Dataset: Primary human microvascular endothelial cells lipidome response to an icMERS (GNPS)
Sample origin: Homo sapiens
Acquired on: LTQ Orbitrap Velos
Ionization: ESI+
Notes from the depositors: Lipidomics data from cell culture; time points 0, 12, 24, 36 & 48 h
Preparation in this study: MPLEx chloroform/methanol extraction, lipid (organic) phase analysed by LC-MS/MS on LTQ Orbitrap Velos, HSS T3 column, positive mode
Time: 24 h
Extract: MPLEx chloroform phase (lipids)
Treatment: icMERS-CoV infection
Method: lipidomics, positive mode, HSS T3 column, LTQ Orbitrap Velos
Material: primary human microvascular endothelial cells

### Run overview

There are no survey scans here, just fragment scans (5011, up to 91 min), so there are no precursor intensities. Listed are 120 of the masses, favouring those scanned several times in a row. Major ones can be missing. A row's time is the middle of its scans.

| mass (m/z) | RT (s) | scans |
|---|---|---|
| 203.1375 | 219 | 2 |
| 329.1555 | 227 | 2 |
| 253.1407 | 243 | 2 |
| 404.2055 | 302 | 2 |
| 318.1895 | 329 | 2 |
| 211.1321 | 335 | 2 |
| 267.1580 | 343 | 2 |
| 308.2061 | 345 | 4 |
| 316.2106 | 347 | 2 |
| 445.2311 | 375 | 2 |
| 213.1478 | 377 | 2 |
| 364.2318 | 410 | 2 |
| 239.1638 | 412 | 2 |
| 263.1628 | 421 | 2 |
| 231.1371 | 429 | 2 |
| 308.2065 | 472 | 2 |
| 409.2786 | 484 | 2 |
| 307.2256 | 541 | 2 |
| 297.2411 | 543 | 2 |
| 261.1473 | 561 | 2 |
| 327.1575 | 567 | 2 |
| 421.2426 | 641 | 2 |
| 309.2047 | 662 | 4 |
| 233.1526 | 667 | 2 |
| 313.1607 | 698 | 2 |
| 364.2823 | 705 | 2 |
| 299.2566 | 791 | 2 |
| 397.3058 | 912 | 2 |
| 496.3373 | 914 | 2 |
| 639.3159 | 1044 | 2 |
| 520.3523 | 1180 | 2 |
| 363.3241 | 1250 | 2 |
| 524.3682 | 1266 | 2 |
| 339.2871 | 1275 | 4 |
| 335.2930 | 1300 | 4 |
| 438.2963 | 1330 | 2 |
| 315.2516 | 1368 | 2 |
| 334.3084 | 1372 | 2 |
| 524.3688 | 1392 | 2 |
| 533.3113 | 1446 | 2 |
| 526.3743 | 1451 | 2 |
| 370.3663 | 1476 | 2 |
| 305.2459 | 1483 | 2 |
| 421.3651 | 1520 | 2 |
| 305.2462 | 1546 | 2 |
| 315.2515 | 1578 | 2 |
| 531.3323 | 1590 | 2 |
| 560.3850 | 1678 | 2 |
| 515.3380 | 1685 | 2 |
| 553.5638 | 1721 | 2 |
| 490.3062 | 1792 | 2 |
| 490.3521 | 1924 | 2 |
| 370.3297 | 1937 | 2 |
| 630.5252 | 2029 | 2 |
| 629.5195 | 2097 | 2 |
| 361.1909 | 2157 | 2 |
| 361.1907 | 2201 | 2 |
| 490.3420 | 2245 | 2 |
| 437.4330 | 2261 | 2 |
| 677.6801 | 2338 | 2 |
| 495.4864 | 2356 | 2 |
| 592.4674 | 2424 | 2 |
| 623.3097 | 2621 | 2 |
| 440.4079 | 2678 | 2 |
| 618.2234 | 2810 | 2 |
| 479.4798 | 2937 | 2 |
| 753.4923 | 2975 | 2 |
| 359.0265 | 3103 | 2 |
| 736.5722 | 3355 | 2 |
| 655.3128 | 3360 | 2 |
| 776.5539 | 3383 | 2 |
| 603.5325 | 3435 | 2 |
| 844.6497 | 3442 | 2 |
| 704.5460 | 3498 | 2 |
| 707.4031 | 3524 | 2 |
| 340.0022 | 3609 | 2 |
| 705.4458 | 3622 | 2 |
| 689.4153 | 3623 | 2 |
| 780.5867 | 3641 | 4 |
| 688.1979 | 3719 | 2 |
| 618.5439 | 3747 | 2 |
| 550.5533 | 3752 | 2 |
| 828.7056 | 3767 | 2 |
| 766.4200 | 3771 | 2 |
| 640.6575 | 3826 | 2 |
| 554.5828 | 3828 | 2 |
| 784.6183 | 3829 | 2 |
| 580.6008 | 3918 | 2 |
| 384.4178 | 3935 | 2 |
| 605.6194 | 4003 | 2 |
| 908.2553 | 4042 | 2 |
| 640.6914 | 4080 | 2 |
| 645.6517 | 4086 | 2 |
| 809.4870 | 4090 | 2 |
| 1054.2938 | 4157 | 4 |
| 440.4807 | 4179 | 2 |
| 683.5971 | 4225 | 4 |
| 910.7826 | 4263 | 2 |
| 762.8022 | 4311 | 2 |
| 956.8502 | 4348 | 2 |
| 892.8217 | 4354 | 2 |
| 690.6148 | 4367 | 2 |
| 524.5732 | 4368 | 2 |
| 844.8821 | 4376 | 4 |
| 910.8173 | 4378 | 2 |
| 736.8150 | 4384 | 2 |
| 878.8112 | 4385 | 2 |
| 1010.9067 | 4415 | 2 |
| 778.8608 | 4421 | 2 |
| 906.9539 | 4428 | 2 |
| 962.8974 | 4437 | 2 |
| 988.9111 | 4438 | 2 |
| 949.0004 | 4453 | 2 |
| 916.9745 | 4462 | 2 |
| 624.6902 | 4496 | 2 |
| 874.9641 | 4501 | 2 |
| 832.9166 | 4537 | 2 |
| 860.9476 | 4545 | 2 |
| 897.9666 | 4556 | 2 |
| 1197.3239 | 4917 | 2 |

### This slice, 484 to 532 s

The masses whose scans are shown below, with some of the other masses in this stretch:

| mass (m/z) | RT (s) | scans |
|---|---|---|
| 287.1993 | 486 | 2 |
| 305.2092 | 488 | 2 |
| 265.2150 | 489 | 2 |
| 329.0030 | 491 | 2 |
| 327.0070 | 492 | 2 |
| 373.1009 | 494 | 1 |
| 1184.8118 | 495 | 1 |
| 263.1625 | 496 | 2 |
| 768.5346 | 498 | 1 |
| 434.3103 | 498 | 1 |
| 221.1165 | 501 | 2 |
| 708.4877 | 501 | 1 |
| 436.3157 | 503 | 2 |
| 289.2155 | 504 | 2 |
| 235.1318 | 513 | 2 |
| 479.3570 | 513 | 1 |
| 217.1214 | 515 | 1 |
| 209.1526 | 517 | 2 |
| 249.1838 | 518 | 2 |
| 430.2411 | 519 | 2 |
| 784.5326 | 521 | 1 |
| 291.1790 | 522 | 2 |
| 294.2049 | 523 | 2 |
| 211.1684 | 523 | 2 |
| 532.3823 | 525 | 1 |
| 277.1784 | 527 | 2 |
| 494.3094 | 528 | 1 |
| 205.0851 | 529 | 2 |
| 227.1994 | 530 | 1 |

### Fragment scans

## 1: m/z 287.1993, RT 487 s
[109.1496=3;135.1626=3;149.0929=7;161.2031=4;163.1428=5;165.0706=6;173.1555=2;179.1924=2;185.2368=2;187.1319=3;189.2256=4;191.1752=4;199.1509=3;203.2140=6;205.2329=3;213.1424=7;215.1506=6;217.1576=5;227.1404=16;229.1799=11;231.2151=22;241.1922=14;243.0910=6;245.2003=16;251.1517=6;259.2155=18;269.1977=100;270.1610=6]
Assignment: Composition C19H27O2+; not identified further. This scan alone may not settle the call. Much of the strong signal is not assigned to this ion.

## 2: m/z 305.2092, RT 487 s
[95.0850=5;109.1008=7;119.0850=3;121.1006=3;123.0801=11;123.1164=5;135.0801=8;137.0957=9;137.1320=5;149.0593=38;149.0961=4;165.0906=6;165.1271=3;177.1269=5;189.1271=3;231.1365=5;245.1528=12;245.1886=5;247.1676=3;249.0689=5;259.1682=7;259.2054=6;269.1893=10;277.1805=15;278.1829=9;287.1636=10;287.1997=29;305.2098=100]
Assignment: Likely formula C19H28O3 ([M+H]+, ion C19H29O3+). Confidence 0.84.
Annotated peaks:
305.2098: precursor
287.1997: C19H27O2+ (loss of H2O)
269.1893: C19H25O+ (loss of 2 H2O)
259.2054: C18H27O+ (loss of CH2O2)
259.1682: C17H23O2+ (loss of C2H6O)
247.1676: C16H23O2+ (loss of C3H6O)
245.1886: C17H25O+ (loss of C2H4O2)
245.1528: C16H21O2+ (loss of C3H8O)
231.1365: C15H19O2+ (loss of C4H10O)
189.1271: C13H17O+
177.1269: C12H17O+
165.1271: C11H17O+
165.0906: C10H13O2+
149.0961: C10H13O+
149.0593: C9H9O2+
137.1320: C10H17+
137.0957: C9H13O+
135.0801: C9H11O+
123.1164: C9H15+
123.0801: C8H11O+
121.1006: C9H13+
119.0850: C9H11+
109.1008: C8H13+
95.0850: C7H11+

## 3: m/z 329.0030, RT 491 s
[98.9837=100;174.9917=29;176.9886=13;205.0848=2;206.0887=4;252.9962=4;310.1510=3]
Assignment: Tentative formulas, best first: C6H11N4O8P2+ 0.21. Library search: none.

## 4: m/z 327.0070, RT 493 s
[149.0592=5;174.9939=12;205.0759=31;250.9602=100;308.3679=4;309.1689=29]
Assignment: Composition C9H19Cl3O4P+; not identified further. This scan alone may not settle the call. Much of the strong signal is not assigned to this ion.

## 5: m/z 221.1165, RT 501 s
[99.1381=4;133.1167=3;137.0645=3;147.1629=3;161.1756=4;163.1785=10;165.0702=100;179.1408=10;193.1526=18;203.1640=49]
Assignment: Composition C13H17O3+; not identified further. This scan alone may not settle the call.

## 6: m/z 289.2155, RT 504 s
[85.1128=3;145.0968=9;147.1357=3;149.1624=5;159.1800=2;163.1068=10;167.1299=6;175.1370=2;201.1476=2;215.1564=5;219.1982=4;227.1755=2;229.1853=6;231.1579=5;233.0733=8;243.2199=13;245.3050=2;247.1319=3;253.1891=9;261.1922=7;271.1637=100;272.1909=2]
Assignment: Composition C19H29O2+; not identified further. This scan alone may not settle the call. Much of the strong signal is not assigned to this ion.

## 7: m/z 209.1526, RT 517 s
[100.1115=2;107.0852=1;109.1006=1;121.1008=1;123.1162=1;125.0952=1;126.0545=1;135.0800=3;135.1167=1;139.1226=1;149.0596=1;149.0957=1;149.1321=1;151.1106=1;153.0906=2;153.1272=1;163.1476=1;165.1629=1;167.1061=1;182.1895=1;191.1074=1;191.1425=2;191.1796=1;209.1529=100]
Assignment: Likely formula C13H20O2 ([M+H]+, ion C13H21O2+). Confidence 0.86.
Annotated peaks:
209.1529: precursor
191.1425: C13H19O+ (loss of H2O)
167.1061: C10H15O2+ (loss of C3H6)
165.1629: C12H21+ (loss of CO2)
163.1476: C12H19+ (loss of CH2O2)
153.1272: C10H17O+ (loss of C3H4O)
153.0906: C9H13O2+ (loss of C4H8)
151.1106: C10H15O+ (loss of C3H6O)
149.1321: C11H17+ (loss of C2H4O2)
149.0957: C10H13O+ (loss of C3H8O)
135.1167: C10H15+ (loss of C3H6O2)
135.0800: C9H11O+ (loss of C4H10O)
125.0952: C8H13O+ (loss of C5H8O)
123.1162: C9H15+ (loss of C4H6O2)
121.1008: C9H13+ (loss of C4H8O2)
109.1006: C8H13+
107.0852: C8H11+

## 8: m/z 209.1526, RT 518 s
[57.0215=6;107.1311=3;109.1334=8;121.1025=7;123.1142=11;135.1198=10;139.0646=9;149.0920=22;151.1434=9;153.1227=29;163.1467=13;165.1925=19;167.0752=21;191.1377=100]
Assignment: Likely formula C13H20O2 ([M+H]+, ion C13H21O2+). Much of the strong signal is not assigned to this ion.

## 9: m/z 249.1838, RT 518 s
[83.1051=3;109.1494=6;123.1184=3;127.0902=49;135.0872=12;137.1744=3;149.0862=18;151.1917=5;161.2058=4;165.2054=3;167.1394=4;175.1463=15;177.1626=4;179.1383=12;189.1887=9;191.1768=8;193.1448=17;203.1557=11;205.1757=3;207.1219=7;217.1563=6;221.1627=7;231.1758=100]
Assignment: Tentative composition C16H25O2+. Much of the strong signal is not assigned to this ion.

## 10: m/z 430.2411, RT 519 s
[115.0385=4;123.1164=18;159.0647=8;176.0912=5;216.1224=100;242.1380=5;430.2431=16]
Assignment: [M+H]+ of C21H35NO8, probably COC(=O)CCC(=O)OCCN1C(C)(C)CC(OC(=O)CCC(=O)OC)CC1(C)C. Confidence 0.77. Class: Carboxylic acids and derivatives.
Annotated peaks:
430.2431: precursor
242.1380: C12H20NO4+
216.1224: C10H18NO4+
176.0912: C7H14NO4+
159.0647: C7H11O4+ (piece *CCOC(=O)CCC(=O)OC)
123.1164: C9H15+
115.0385: C5H7O3+ (piece *C(=O)CCC(=O)OC)
Structure candidates for C21H35NO8 [M+H]+, most likely first:
COC(=O)CCC(=O)OCCN1C(C)(C)CC(OC(=O)CCC(=O)OC)CC1(C)C (0.77)
not listed (0.23)

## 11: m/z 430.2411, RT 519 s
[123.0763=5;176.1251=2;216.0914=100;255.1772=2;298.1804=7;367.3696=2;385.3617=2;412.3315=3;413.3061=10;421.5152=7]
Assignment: Composition C21H36NO8+; not identified further. This scan alone may not settle the call.

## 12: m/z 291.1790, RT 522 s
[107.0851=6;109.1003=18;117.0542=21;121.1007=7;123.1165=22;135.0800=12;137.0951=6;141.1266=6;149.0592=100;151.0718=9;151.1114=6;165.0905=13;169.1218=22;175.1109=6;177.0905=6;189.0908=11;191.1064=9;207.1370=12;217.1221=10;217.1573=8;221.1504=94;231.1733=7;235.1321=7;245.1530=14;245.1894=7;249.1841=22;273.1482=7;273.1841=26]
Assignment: Tentative composition C14H27O6+. The call may need more than this one scan. Confidence 0.68.
Annotated peaks:
207.1370: C13H19O2+
191.1064: C12H15O2+
189.0908: C12H13O2+
177.0905: C11H13O2+
175.1109: C12H15O+
169.1218: C10H17O2+
151.1114: C10H15O+
149.0592: C9H9O2+
141.1266: C9H17O+
137.0951: C9H13O+
135.0800: C9H11O+
123.1165: C9H15+
121.1007: C9H13+
117.0542: C5H9O3+
109.1003: C8H13+
107.0851: C8H11+
Structure candidates for C14H26O6 [M+H]+, most likely first:
AA-BD2 linear, O=C(CCCCC(=O)OCCCCO)OCCCCO (0.07)
bis(3-hydroxybutyl) hexanedioate, CC(O)CCOC(=O)CCCCC(=O)OCCC(C)O (0.04)
not listed (0.89)

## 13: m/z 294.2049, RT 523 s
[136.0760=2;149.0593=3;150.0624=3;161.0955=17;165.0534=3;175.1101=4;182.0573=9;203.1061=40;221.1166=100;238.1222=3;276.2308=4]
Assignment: Likely formula C17H24O3 ([M+NH4]+, ion C17H28NO3+). Confidence 0.81. Class: Benzene and substituted derivatives.
Annotated peaks:
221.1166: C13H17O3+ (loss of C4H11N)
161.0955: C11H13O+

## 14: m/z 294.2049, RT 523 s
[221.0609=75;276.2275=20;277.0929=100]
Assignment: Tentative composition C17H28NO3+. Much of the strong signal is not assigned to this ion.

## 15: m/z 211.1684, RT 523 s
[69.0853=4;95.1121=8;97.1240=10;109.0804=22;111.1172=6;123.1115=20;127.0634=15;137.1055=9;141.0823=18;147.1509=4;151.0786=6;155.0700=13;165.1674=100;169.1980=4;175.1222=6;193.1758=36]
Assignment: Tentative composition C13H23O2+. Much of the strong signal is not assigned to this ion.

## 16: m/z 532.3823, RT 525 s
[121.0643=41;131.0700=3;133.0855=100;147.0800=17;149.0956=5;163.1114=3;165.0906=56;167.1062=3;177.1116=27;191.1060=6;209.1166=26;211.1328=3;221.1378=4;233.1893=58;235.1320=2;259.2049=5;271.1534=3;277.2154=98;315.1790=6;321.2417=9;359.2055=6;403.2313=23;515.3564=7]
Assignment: [M+NH4]+ of C28H50O8, probably CC(C)(C)CC(C)(C)c1ccc(OCCOCCOCCOCCOCCOCCOCCO)cc1. Confidence 0.74. Class: Benzene and substituted derivatives.
Annotated peaks:
515.3564: C28H51O8+ (loss of NH3)
403.2313: C20H35O8+ (piece *c1ccc(OCCOCCOCCOCCOCCOCCOCCO)cc1)
359.2055: C18H31O7+
315.1790: C16H27O6+
277.2154: C18H29O2+ (piece *CCOCCOc1ccc(C(C)(C)CC(C)(C)C)cc1)
259.2049: C18H27O+
233.1893: C16H25O+ (piece *CCOc1ccc(C(C)(C)CC(C)(C)C)cc1)
209.1166: C12H17O3+
191.1060: C12H15O2+
165.0906: C10H13O2+
149.0956: C10H13O+
147.0800: C10H11O+
121.0643: C8H9O+
Structure candidates for C28H50O8 [M+NH4]+, most likely first:
CC(C)(C)CC(C)(C)c1ccc(OCCOCCOCCOCCOCCOCCOCCO)cc1 (0.74)
not listed (0.26)

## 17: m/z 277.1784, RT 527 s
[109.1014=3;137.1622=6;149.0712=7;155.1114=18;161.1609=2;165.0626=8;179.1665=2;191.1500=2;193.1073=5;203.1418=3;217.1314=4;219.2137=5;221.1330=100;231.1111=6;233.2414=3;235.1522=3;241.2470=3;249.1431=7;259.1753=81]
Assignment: Tentative composition C17H25O3+. This scan alone may not settle the call.

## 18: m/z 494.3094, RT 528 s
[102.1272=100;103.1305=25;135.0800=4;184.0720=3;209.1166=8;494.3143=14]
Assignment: Tentative formulas, best first: C27H44NO7+ 0.53. If C27H44NO7+: assigned product ions: 209.1166 C12H17O3+, 102.1272 C6H16N+. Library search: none.

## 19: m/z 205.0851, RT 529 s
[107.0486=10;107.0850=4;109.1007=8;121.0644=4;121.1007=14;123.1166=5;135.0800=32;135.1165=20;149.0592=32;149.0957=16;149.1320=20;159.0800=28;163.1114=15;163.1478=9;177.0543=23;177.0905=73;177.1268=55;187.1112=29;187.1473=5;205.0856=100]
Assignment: Tentative composition C12H13O3+. Confidence 0.71.
Annotated peaks:
205.0856: precursor
177.0905: C11H13O2+ (loss of CO)
177.0543: C10H9O3+ (loss of C2H4)
159.0800: C11H11O+ (loss of CH2O2)
149.0957: C10H13O+ (loss of C2O2)
149.0592: C9H9O2+ (loss of C3H4O)
135.0800: C9H11O+ (loss of C3H2O2)
121.1007: C9H13+ (loss of C3O3)
121.0644: C8H9O+ (loss of C4H4O2)
107.0850: C8H11+ (loss of C4H2O3)
107.0486: C7H7O+ (loss of C5H6O2)

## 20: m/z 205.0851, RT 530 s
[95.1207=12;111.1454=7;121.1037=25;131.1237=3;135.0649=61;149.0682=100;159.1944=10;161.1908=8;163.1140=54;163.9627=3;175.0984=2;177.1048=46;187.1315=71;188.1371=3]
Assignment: Tentative composition C12H13O3+. This scan alone may not settle the call. Much of the strong signal is not assigned to this ion.

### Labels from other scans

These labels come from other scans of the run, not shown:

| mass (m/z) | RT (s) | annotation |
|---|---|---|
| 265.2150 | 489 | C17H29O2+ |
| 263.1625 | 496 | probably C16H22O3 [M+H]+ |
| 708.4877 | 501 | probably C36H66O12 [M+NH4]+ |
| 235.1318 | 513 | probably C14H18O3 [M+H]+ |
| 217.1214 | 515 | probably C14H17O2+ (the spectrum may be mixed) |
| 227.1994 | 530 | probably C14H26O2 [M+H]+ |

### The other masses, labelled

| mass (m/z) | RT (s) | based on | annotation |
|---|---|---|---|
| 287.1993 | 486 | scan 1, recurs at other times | probably C19H27O2+ (the spectrum may be mixed) (perhaps background, or a peak's tail) |
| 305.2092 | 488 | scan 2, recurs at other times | probably C19H28O3 [M+H]+ (perhaps background, or a peak's tail) |
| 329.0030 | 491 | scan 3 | unknown |
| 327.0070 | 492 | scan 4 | probably C9H19Cl3O4P+ (the spectrum may be mixed) |
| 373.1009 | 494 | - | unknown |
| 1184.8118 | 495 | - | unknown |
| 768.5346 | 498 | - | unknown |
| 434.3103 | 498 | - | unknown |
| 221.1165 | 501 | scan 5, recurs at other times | probably C13H17O3+ (perhaps background, or a peak's tail) |
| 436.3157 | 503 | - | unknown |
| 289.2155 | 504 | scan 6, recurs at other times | probably C19H29O2+ (the spectrum may be mixed) (perhaps background, or a peak's tail) |
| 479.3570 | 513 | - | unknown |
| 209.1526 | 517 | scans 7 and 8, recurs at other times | probably C13H20O2 [M+H]+ (perhaps background, or a peak's tail) |
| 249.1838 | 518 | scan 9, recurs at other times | tentatively C16H25O2+ (the spectrum may be mixed) (perhaps background, or a peak's tail) |
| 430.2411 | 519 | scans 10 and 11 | likely COC(=O)CCC(=O)OCCN1C(C)(C)CC(OC(=O)CCC(=O)OC)CC1(C)C, C21H35NO8 [M+H]+, usually a lab contaminant |
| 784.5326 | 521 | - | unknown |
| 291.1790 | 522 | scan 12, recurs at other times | tentatively C14H27O6+ (perhaps background, or a peak's tail) |
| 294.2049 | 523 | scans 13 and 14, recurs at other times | probably C17H24O3 [M+NH4]+ (perhaps background, or a peak's tail) |
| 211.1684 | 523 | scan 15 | tentatively C13H23O2+ (the spectrum may be mixed) |
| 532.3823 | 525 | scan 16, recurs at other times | likely CC(C)(C)CC(C)(C)c1ccc(OCCOCCOCCOCCOCCOCCOCCO)cc1, C28H50O8 [M+NH4]+, usually a lab contaminant (perhaps background, or a peak's tail) |
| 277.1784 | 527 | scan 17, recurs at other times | tentatively C17H25O3+ (perhaps background, or a peak's tail) |
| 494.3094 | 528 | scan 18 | unknown |
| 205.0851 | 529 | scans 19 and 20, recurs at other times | tentatively C12H13O3+ (perhaps background, or a peak's tail) |